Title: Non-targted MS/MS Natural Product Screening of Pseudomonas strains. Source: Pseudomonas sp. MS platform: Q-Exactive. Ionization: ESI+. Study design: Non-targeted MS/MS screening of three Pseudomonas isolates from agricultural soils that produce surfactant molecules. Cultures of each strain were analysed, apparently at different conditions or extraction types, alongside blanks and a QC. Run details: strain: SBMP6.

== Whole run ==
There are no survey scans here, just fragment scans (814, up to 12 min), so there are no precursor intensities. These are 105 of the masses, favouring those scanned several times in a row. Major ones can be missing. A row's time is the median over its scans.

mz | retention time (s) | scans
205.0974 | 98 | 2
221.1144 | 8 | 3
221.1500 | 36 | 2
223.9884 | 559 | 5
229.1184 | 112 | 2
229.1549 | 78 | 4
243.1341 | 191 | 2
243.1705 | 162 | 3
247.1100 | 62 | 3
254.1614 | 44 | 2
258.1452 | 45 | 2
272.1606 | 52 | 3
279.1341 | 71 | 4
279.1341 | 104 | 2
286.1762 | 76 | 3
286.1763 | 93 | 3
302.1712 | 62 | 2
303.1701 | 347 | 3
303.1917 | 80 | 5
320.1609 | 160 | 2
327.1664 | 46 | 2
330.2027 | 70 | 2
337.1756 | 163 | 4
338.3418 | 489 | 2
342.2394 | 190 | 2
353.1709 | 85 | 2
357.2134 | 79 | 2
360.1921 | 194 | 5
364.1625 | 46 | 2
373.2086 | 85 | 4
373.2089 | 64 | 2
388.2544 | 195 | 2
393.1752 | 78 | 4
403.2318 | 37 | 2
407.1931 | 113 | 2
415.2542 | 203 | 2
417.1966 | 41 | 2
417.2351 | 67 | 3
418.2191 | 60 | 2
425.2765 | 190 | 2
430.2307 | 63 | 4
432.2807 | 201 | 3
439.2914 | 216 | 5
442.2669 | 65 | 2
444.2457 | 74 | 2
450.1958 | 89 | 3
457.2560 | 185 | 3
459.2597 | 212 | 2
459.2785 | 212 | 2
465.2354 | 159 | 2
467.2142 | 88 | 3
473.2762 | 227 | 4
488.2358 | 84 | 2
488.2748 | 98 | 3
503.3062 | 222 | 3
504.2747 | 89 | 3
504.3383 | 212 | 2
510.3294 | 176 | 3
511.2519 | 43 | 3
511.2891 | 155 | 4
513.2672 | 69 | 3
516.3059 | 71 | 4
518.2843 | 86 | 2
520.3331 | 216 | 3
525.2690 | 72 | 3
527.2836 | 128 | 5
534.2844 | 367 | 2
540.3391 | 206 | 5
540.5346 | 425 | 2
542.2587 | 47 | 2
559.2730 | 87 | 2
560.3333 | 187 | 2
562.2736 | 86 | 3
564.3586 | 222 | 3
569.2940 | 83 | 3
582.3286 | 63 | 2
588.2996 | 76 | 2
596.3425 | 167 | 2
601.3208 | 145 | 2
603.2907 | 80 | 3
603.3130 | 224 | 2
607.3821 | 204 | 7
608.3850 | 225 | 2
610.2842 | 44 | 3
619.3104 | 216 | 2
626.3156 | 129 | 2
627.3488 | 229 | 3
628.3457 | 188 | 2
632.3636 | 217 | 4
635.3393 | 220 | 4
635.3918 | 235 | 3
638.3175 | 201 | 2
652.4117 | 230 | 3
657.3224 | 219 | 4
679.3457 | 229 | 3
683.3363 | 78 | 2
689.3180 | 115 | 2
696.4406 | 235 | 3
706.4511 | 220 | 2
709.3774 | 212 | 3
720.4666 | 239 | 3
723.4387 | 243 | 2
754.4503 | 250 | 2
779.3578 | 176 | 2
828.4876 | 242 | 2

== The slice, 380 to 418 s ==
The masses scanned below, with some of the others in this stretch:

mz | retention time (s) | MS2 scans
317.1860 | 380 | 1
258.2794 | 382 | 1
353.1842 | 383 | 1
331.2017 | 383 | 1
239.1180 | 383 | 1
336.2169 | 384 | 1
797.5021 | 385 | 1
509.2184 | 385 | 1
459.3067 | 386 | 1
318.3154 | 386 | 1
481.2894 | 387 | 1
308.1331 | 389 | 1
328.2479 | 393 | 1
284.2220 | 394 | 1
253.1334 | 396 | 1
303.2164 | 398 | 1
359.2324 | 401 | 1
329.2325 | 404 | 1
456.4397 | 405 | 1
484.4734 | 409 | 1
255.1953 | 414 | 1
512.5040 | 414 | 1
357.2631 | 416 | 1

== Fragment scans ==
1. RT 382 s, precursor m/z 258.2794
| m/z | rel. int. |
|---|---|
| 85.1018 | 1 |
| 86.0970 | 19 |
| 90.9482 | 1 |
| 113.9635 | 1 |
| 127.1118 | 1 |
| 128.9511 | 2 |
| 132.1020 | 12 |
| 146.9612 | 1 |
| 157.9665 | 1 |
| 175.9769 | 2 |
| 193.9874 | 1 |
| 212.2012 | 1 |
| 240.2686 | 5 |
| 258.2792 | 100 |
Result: C16H36NO+; most likely C16H35NO as [M+H]+. No structure assigned.
Fragment ions: 85.1018 C6H13+ loss of C10H23NO; 86.0970 C5H12N+ loss of C11H24O; 127.1118 C8H15O+; 240.2686 C16H34N+ loss of H2O; 258.2792 C16H36NO+ precursor

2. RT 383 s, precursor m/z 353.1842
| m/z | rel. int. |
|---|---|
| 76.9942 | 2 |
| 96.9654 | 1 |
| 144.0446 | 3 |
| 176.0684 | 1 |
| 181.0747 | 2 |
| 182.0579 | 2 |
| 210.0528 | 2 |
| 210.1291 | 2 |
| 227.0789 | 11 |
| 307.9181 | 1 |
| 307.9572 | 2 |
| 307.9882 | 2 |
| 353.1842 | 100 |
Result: Tentatively Trp-C8:0, CCCCCCCC(=O)NC(Cc1c[nH]c2ccccc12)C(=O)O (C19H26N2O3, [M+Na]+).
Fragment ions: 144.0446 C9H6NO+; 176.0684 C8H11NNaO2+ loss of C11H15NO; 181.0747 C10H10N2Na+ loss of C9H16O3; 182.0579 C10H9NNaO+ loss of C9H17NO2; 210.0528 C11H9NNaO2+ loss of C8H17NO; 210.1291 C15H16N+ loss of C4H10NNaO3; 227.0789 C11H12N2NaO2+ loss of C8H14O; 353.1842 C19H26N2NaO3+ precursor
Chance of each structure for C19H26N2O3 [M+Na]+: 51% Trp-C8:0, CCCCCCCC(=O)NC(Cc1c[nH]c2ccccc12)C(=O)O; 49% other

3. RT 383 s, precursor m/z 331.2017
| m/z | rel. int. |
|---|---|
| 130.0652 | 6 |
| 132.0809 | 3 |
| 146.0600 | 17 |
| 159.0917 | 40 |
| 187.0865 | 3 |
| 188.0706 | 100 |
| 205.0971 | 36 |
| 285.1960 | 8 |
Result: Elutes with scan 2, and the two masses fit one molecule, C19H26N2O3, as [M+Na]+ there and [M+H]+ here. Neutral formula C19H26N2O3 ([M+H]+); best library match Trp-C8:0, SMILES CCCCCCCC(=O)NC(Cc1c[nH]c2ccccc12)C(=O)O.
Fragment ions: 130.0652 C9H8N+ indolylmethyl (quinolinium); 132.0809 C9H10N+ loss of C10H17NO3; 146.0600 C9H8NO+ loss of C10H19NO2; 159.0917 C10H11N2+ tryptophan immonium; 187.0865 C11H11N2O+ loss of C8H16O2; 188.0706 C11H10NO2+ loss of C8H17NO; 205.0971 C11H13N2O2+ loss of C8H14O; 285.1960 C18H25N2O+ loss of CH2O2

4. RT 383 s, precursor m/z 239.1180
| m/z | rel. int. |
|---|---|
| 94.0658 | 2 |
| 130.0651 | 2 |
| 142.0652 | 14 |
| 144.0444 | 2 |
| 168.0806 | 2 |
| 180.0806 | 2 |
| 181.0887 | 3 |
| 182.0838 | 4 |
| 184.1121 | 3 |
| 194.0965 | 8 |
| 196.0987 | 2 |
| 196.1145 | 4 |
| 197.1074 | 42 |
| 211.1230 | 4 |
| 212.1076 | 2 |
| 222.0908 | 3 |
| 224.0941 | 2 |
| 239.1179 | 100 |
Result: Ion formula C15H15N2O+; adduct and structure open.
Fragment ions: 130.0651 C9H8N+ loss of C6H7NO; 142.0652 C10H8N+ loss of C5H7NO; 144.0444 C9H6NO+ loss of C6H9N; 168.0806 C12H10N+ loss of C3H5NO; 184.1121 C13H14N+ loss of C2HNO; 194.0965 C14H12N+ loss of CH3NO; 197.1074 C13H13N2+ loss of C2H2O; 211.1230 C14H15N2+ loss of CO; 212.1076 C14H14NO+ loss of HCN; 239.1179 C15H15N2O+ precursor

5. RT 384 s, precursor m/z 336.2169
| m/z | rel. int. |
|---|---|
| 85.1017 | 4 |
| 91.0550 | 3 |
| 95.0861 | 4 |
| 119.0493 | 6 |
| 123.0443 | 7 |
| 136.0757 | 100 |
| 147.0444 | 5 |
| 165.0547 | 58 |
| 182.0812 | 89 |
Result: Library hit: C10:0 N-Acyl Tyrosine; C19H29NO4; [M+H]+; CCCCCCCCCC(=O)NC(Cc1ccc(O)cc1)C(=O)O.
Fragment ions: 85.1017 C6H13+; 91.0550 C7H7+ benzyl/tropylium; 95.0861 C7H11+; 119.0493 C8H7O+; 123.0443 C7H7O2+; 136.0757 C8H10NO+ tyrosine immonium; 147.0444 C9H7O2+ loss of C10H23NO2; 165.0547 C9H9O3+ loss of C10H21NO; 182.0812 C9H12NO3+ loss of C10H18O

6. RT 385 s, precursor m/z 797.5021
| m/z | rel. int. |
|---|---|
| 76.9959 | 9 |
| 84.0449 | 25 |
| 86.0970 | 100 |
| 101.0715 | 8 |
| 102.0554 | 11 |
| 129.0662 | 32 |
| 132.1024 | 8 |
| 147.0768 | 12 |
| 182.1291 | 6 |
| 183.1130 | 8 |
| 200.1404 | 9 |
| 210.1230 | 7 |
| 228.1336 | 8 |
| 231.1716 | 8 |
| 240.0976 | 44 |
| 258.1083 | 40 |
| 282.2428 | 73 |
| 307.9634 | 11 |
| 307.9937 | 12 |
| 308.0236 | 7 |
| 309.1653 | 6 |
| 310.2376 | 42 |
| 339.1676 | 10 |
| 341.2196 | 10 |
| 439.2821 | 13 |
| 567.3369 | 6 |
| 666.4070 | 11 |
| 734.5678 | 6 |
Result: Low-mass fragments fit 147.0768 C5H11N2O3+, 132.1024 C6H14NO2+, 129.0662 C5H9N2O2+, 102.0554 C4H8NO2+, 101.0715 C4H9N2O+, 86.0970 C5H12N+, 84.0449 C4H6NO+. Commonly read as 86.0970 (leucine or isoleucine immonium), 84.0449 (glutamate or glutamine fragment), though other structures fit. Formula: undetermined. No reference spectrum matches.

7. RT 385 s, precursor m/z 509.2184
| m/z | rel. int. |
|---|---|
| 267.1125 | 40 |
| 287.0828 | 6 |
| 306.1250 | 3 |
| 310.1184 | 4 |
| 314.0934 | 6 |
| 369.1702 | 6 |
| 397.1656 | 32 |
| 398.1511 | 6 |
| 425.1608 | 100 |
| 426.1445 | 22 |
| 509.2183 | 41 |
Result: C30H29N4O4+; most likely C30H28N4O4 as [M+H]+. No structure assigned.
Fragment ions: 267.1125 C16H15N2O2+; 287.0828 C18H11N2O2+; 314.0934 C19H12N3O2+ loss of C11H17NO2; 397.1656 C24H21N4O2+ loss of C6H8O2; 398.1511 C24H20N3O3+ loss of C6H9NO; 425.1608 C25H21N4O3+ loss of C5H8O; 509.2183 C30H29N4O4+ precursor

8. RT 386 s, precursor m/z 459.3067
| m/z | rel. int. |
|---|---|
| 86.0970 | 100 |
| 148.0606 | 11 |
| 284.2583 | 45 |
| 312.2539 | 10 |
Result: C23H43N2O7+; most likely C23H42N2O7 as [M+H]+. No structure assigned.
Fragment ions: 86.0970 C5H12N+; 148.0606 C5H10NO4+; 284.2583 C17H34NO2+ loss of C6H9NO5; 312.2539 C18H34NO3+ loss of C5H9NO4

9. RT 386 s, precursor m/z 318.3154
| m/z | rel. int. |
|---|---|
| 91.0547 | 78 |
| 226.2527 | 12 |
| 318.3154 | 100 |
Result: Ion formula C22H40N+; adduct and structure open.
Fragment ions: 91.0547 C7H7+; 226.2527 C15H32N+ loss of C7H8; 318.3154 C22H40N+ precursor

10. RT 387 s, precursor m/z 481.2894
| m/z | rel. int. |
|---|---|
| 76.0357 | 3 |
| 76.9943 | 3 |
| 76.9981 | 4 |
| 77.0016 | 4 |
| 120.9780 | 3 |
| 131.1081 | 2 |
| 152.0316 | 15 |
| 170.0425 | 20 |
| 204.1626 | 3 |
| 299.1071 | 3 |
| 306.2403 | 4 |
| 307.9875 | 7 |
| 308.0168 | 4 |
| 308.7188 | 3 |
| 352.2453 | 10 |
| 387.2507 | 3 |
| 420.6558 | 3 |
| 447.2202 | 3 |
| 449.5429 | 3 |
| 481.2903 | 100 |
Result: Elutes with scan 8, and the two masses fit one molecule, C23H42N2O7, as [M+H]+ there and [M+Na]+ here. So this ion is probably C23H42N2NaO7+.
Fragment ions: 152.0316 C5H7NNaO3+; 170.0425 C5H9NNaO4+; 204.1626 C13H20N2+•; 306.2403 C17H33NNaO2+ loss of C6H9NO5; 481.2903 C23H42N2NaO7+ precursor

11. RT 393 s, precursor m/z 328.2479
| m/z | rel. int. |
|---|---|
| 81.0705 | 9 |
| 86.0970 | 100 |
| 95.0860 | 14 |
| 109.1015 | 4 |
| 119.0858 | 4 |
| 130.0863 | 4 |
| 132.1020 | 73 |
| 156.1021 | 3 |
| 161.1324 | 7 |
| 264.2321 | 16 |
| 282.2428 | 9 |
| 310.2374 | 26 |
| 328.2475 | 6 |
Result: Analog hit: 3-hydroxydecanoyl leucine | CCCCCCCC(O)CC(=O)NC(CC(C)C)C(=O)O | [M+H]+ | delta +26.0157 | +C2H2. So [M+H]+ of C18H33NO4. Most simply C2H2 more (two carbons and a double bond), position undetermined.
Fragment ions: 81.0705 C6H9+; 86.0970 C5H12N+; 95.0860 C7H11+; 109.1015 C8H13+; 119.0858 C9H11+; 130.0863 C6H12NO2+ loss of C12H22O2; 132.1020 C6H14NO2+ loss of C12H20O2; 156.1021 C8H14NO2+ loss of C10H20O2; 161.1324 C12H17+; 264.2321 C17H30NO+ loss of CH2O2 + H2O; 282.2428 C17H32NO2+ loss of CH2O2; 310.2374 C18H32NO3+ loss of H2O; 328.2475 C18H34NO4+ precursor

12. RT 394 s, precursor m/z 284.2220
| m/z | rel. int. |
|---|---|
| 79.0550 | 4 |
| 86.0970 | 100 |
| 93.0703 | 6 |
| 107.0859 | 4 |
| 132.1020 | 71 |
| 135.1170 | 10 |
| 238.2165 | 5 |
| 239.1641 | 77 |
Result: Ion formula C16H30NO3+; adduct and structure open.
Fragment ions: 86.0970 C5H12N+ loss of C11H18O3; 93.0703 C7H9+ loss of C9H21NO3; 107.0859 C8H11+ loss of C8H19NO3; 132.1020 C6H14NO2+ loss of C10H16O; 135.1170 C10H15+ loss of C6H15NO3; 238.2165 C15H28NO+ loss of CH2O2; 239.1641 C14H23O3+ loss of C2H7N

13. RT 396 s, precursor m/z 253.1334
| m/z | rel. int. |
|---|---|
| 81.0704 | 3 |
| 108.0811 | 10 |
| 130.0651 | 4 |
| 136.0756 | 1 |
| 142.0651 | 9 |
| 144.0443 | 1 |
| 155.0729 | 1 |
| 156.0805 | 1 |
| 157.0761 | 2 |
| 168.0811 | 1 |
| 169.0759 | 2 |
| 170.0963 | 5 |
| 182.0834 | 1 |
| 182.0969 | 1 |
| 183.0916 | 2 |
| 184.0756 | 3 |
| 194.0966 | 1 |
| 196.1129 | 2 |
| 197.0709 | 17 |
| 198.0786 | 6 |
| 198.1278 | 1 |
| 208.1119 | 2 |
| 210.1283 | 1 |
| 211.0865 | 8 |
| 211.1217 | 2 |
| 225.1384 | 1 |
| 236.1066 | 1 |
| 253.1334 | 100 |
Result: Likely calcium adduct ion: CaC10H21N4O+.

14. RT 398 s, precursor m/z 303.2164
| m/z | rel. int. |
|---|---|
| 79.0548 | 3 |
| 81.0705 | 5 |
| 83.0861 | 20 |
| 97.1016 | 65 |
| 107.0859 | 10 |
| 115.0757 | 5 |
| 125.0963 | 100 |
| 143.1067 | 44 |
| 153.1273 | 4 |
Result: C16H31O5+; most likely C16H30O5 as [M+H]+. No structure assigned.
Fragment ions: 81.0705 C6H9+; 83.0861 C6H11+; 97.1016 C7H13+; 107.0859 C8H11+; 115.0757 C6H11O2+ loss of C10H20O3; 125.0963 C8H13O+ loss of C8H18O4; 143.1067 C8H15O2+ loss of C8H16O3; 153.1273 C10H17O+ loss of C6H14O4
Chance of each structure for C16H30O5 [M+H]+: 10% 8-(8-hydroxyoctanoyloxy)octanoic acid, O=C(O)CCCCCCCOC(=O)CCCCCCCO; 90% other

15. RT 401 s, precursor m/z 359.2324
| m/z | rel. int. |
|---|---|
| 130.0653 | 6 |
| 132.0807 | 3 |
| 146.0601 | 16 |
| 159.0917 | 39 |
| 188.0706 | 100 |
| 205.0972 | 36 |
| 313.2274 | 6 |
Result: Neutral formula C21H30N2O3 ([M+H]+); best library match C10:0 N-Acyl Tryptophan, SMILES C(Cc1c[nH]c2ccccc12)(NC(=O)CCCCCCCCC)C(=O)O.
Fragment ions: 130.0653 C9H8N+ indolylmethyl (quinolinium); 132.0807 C9H10N+; 146.0601 C9H8NO+; 159.0917 C10H11N2+ tryptophan immonium; 188.0706 C11H10NO2+ loss of C10H21NO; 205.0972 C11H13N2O2+ loss of C10H18O; 313.2274 C20H29N2O+ loss of CH2O2

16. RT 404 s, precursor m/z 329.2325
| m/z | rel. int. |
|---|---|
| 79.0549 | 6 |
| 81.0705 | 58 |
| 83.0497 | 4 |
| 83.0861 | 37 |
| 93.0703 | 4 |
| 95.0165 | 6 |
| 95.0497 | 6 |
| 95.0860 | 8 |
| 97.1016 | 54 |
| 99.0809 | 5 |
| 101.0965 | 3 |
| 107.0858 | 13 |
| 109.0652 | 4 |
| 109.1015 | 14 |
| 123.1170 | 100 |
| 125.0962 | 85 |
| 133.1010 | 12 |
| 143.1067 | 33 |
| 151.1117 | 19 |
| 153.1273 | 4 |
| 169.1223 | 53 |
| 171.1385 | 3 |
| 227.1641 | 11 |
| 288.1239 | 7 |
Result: Ion formula C18H33O5+; adduct and structure open.
Fragment ions: 79.0549 C6H7+; 81.0705 C6H9+; 83.0861 C6H11+; 93.0703 C7H9+; 95.0497 C6H7O+; 95.0860 C7H11+; 97.1016 C7H13+; 99.0809 C6H11O+; 107.0858 C8H11+; 109.1015 C8H13+; 123.1170 C9H15+; 125.0962 C8H13O+; 133.1010 C10H13+; 143.1067 C8H15O2+ loss of C10H18O3; 151.1117 C10H15O+ loss of C8H18O4; 153.1273 C10H17O+ loss of C8H16O4; 169.1223 C10H17O2+ loss of C8H16O3; 227.1641 C13H23O3+ loss of C5H10O2

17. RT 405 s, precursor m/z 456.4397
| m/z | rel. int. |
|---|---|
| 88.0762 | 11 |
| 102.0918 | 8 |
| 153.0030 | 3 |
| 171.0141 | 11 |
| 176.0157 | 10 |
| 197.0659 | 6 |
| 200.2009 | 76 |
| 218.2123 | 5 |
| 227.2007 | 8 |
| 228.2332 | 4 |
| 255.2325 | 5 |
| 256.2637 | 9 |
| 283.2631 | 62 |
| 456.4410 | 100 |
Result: Low-mass fragments fit 102.0918 C5H12NO+, 88.0762 C4H10NO+. Formula: undetermined. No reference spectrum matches.

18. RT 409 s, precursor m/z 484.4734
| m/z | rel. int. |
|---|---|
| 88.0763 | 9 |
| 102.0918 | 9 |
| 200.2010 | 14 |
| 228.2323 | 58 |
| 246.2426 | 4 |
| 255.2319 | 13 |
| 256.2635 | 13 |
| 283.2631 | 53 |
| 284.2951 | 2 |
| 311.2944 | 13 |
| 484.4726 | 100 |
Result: Ion formula probably C30H62NO3+.
Fragment ions: 88.0763 C4H10NO+; 102.0918 C5H12NO+; 200.2010 C12H26NO+; 228.2323 C14H30NO+; 246.2426 C14H32NO2+; 255.2319 C16H31O2+; 256.2635 C16H34NO+; 283.2631 C18H35O2+; 311.2944 C20H39O2+ loss of C10H23NO; 484.4726 C30H62NO3+ precursor

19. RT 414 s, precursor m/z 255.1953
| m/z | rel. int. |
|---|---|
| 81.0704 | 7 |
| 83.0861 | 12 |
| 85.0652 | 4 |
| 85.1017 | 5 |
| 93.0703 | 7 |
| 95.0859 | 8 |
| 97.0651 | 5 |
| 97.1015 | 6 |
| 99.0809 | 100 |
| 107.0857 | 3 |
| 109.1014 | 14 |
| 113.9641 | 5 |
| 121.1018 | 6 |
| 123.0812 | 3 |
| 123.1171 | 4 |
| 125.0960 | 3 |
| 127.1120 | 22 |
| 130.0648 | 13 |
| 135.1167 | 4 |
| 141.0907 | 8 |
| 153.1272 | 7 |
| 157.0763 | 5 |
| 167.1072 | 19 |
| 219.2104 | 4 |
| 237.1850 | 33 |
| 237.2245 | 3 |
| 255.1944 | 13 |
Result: Ion formula C15H27O3+; adduct and structure open.
Fragment ions: 81.0704 C6H9+ loss of C9H18O3; 83.0861 C6H11+ loss of C9H16O3; 85.0652 C5H9O+ loss of C10H18O2; 85.1017 C6H13+ loss of C9H14O3; 93.0703 C7H9+ loss of C8H18O3; 95.0859 C7H11+ loss of C8H16O3; 97.0651 C6H9O+ loss of C9H18O2; 97.1015 C7H13+ loss of C8H14O3; 99.0809 C6H11O+ loss of C9H16O2; 109.1014 C8H13+ loss of C7H14O3; 121.1018 C9H13+ loss of C6H14O3; 123.1171 C9H15+ loss of C6H12O3; 127.1120 C8H15O+ loss of C7H12O2; 141.0907 C8H13O2+ loss of C7H14O; 153.1272 C10H17O+ loss of C5H10O2; 167.1072 C10H15O2+ loss of C5H12O; 237.1850 C15H25O2+ loss of H2O; 255.1944 C15H27O3+ precursor

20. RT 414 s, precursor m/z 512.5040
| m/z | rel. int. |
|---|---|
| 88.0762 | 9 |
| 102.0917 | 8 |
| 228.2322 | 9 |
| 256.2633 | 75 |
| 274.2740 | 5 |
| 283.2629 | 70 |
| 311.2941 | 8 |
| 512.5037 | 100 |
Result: Ion formula C32H66NO3+; adduct and structure open.
Fragment ions: 88.0762 C4H10NO+; 102.0917 C5H12NO+; 228.2322 C14H30NO+; 256.2633 C16H34NO+; 274.2740 C16H36NO2+; 283.2629 C18H35O2+; 512.5037 C32H66NO3+ precursor

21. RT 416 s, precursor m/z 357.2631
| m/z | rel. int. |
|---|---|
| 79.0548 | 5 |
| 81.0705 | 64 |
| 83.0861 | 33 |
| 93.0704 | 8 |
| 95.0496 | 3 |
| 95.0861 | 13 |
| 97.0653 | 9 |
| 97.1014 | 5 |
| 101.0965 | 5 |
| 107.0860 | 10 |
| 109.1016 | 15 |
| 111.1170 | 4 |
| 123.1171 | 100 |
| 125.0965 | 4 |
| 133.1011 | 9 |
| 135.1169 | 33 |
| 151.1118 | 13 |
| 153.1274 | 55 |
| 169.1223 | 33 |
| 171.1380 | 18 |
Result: C20H37O5+; most likely C20H36O5 as [M+H]+. No structure assigned.
Fragment ions: 79.0548 C6H7+; 81.0705 C6H9+; 83.0861 C6H11+; 93.0704 C7H9+; 95.0861 C7H11+; 97.0653 C6H9O+; 97.1014 C7H13+; 101.0965 C6H13O+; 107.0860 C8H11+; 109.1016 C8H13+; 123.1171 C9H15+; 125.0965 C8H13O+; 133.1011 C10H13+; 135.1169 C10H15+; 151.1118 C10H15O+; 153.1274 C10H17O+; 169.1223 C10H17O2+ loss of C10H20O3; 171.1380 C10H19O2+ loss of C10H18O3

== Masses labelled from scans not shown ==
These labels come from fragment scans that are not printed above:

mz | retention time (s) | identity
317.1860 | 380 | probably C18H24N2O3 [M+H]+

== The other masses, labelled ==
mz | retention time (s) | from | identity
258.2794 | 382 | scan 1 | probably C16H35NO [M+H]+
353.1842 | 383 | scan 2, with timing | probably [M+Na]+ of the molecule that gives 331.2017 (putatively Trp-C8:0)
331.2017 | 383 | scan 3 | putatively Trp-C8:0, C19H26N2O3 [M+H]+
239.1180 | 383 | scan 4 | C15H15N2O+
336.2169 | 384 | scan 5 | putatively C10:0 N-Acyl Tyrosine, C19H29NO4 [M+H]+
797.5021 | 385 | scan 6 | not assigned
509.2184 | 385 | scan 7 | probably C30H28N4O4 [M+H]+
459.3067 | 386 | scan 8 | probably C23H42N2O7 [M+H]+
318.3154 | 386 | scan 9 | C22H40N+
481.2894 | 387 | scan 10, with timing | probably [M+Na]+ of the molecule that gives 459.3067 (C23H42N2O7)
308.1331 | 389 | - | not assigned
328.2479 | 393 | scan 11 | probably C18H33NO4 [M+H]+
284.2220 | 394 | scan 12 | C16H30NO3+
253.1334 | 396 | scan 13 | probably a calcium adduct ion
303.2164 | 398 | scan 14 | probably C16H30O5 [M+H]+
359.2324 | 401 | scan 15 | putatively C10:0 N-Acyl Tryptophan, C21H30N2O3 [M+H]+
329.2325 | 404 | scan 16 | C18H33O5+
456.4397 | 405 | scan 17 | not assigned
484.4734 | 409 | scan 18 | tentatively C30H62NO3+
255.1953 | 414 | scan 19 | C15H27O3+
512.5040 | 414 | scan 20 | C32H66NO3+
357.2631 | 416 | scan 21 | probably C20H36O5 [M+H]+

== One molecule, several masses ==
- At 383 s, 2 masses probably come from one molecule, putatively Trp-C8:0 (C19H26N2O3): 331.2017 [M+H]+ and 353.1842 [M+Na]+.
- At 386 s, 2 masses probably come from one molecule, C23H42N2O7: 459.3067 [M+H]+ and 481.2894 [M+Na]+.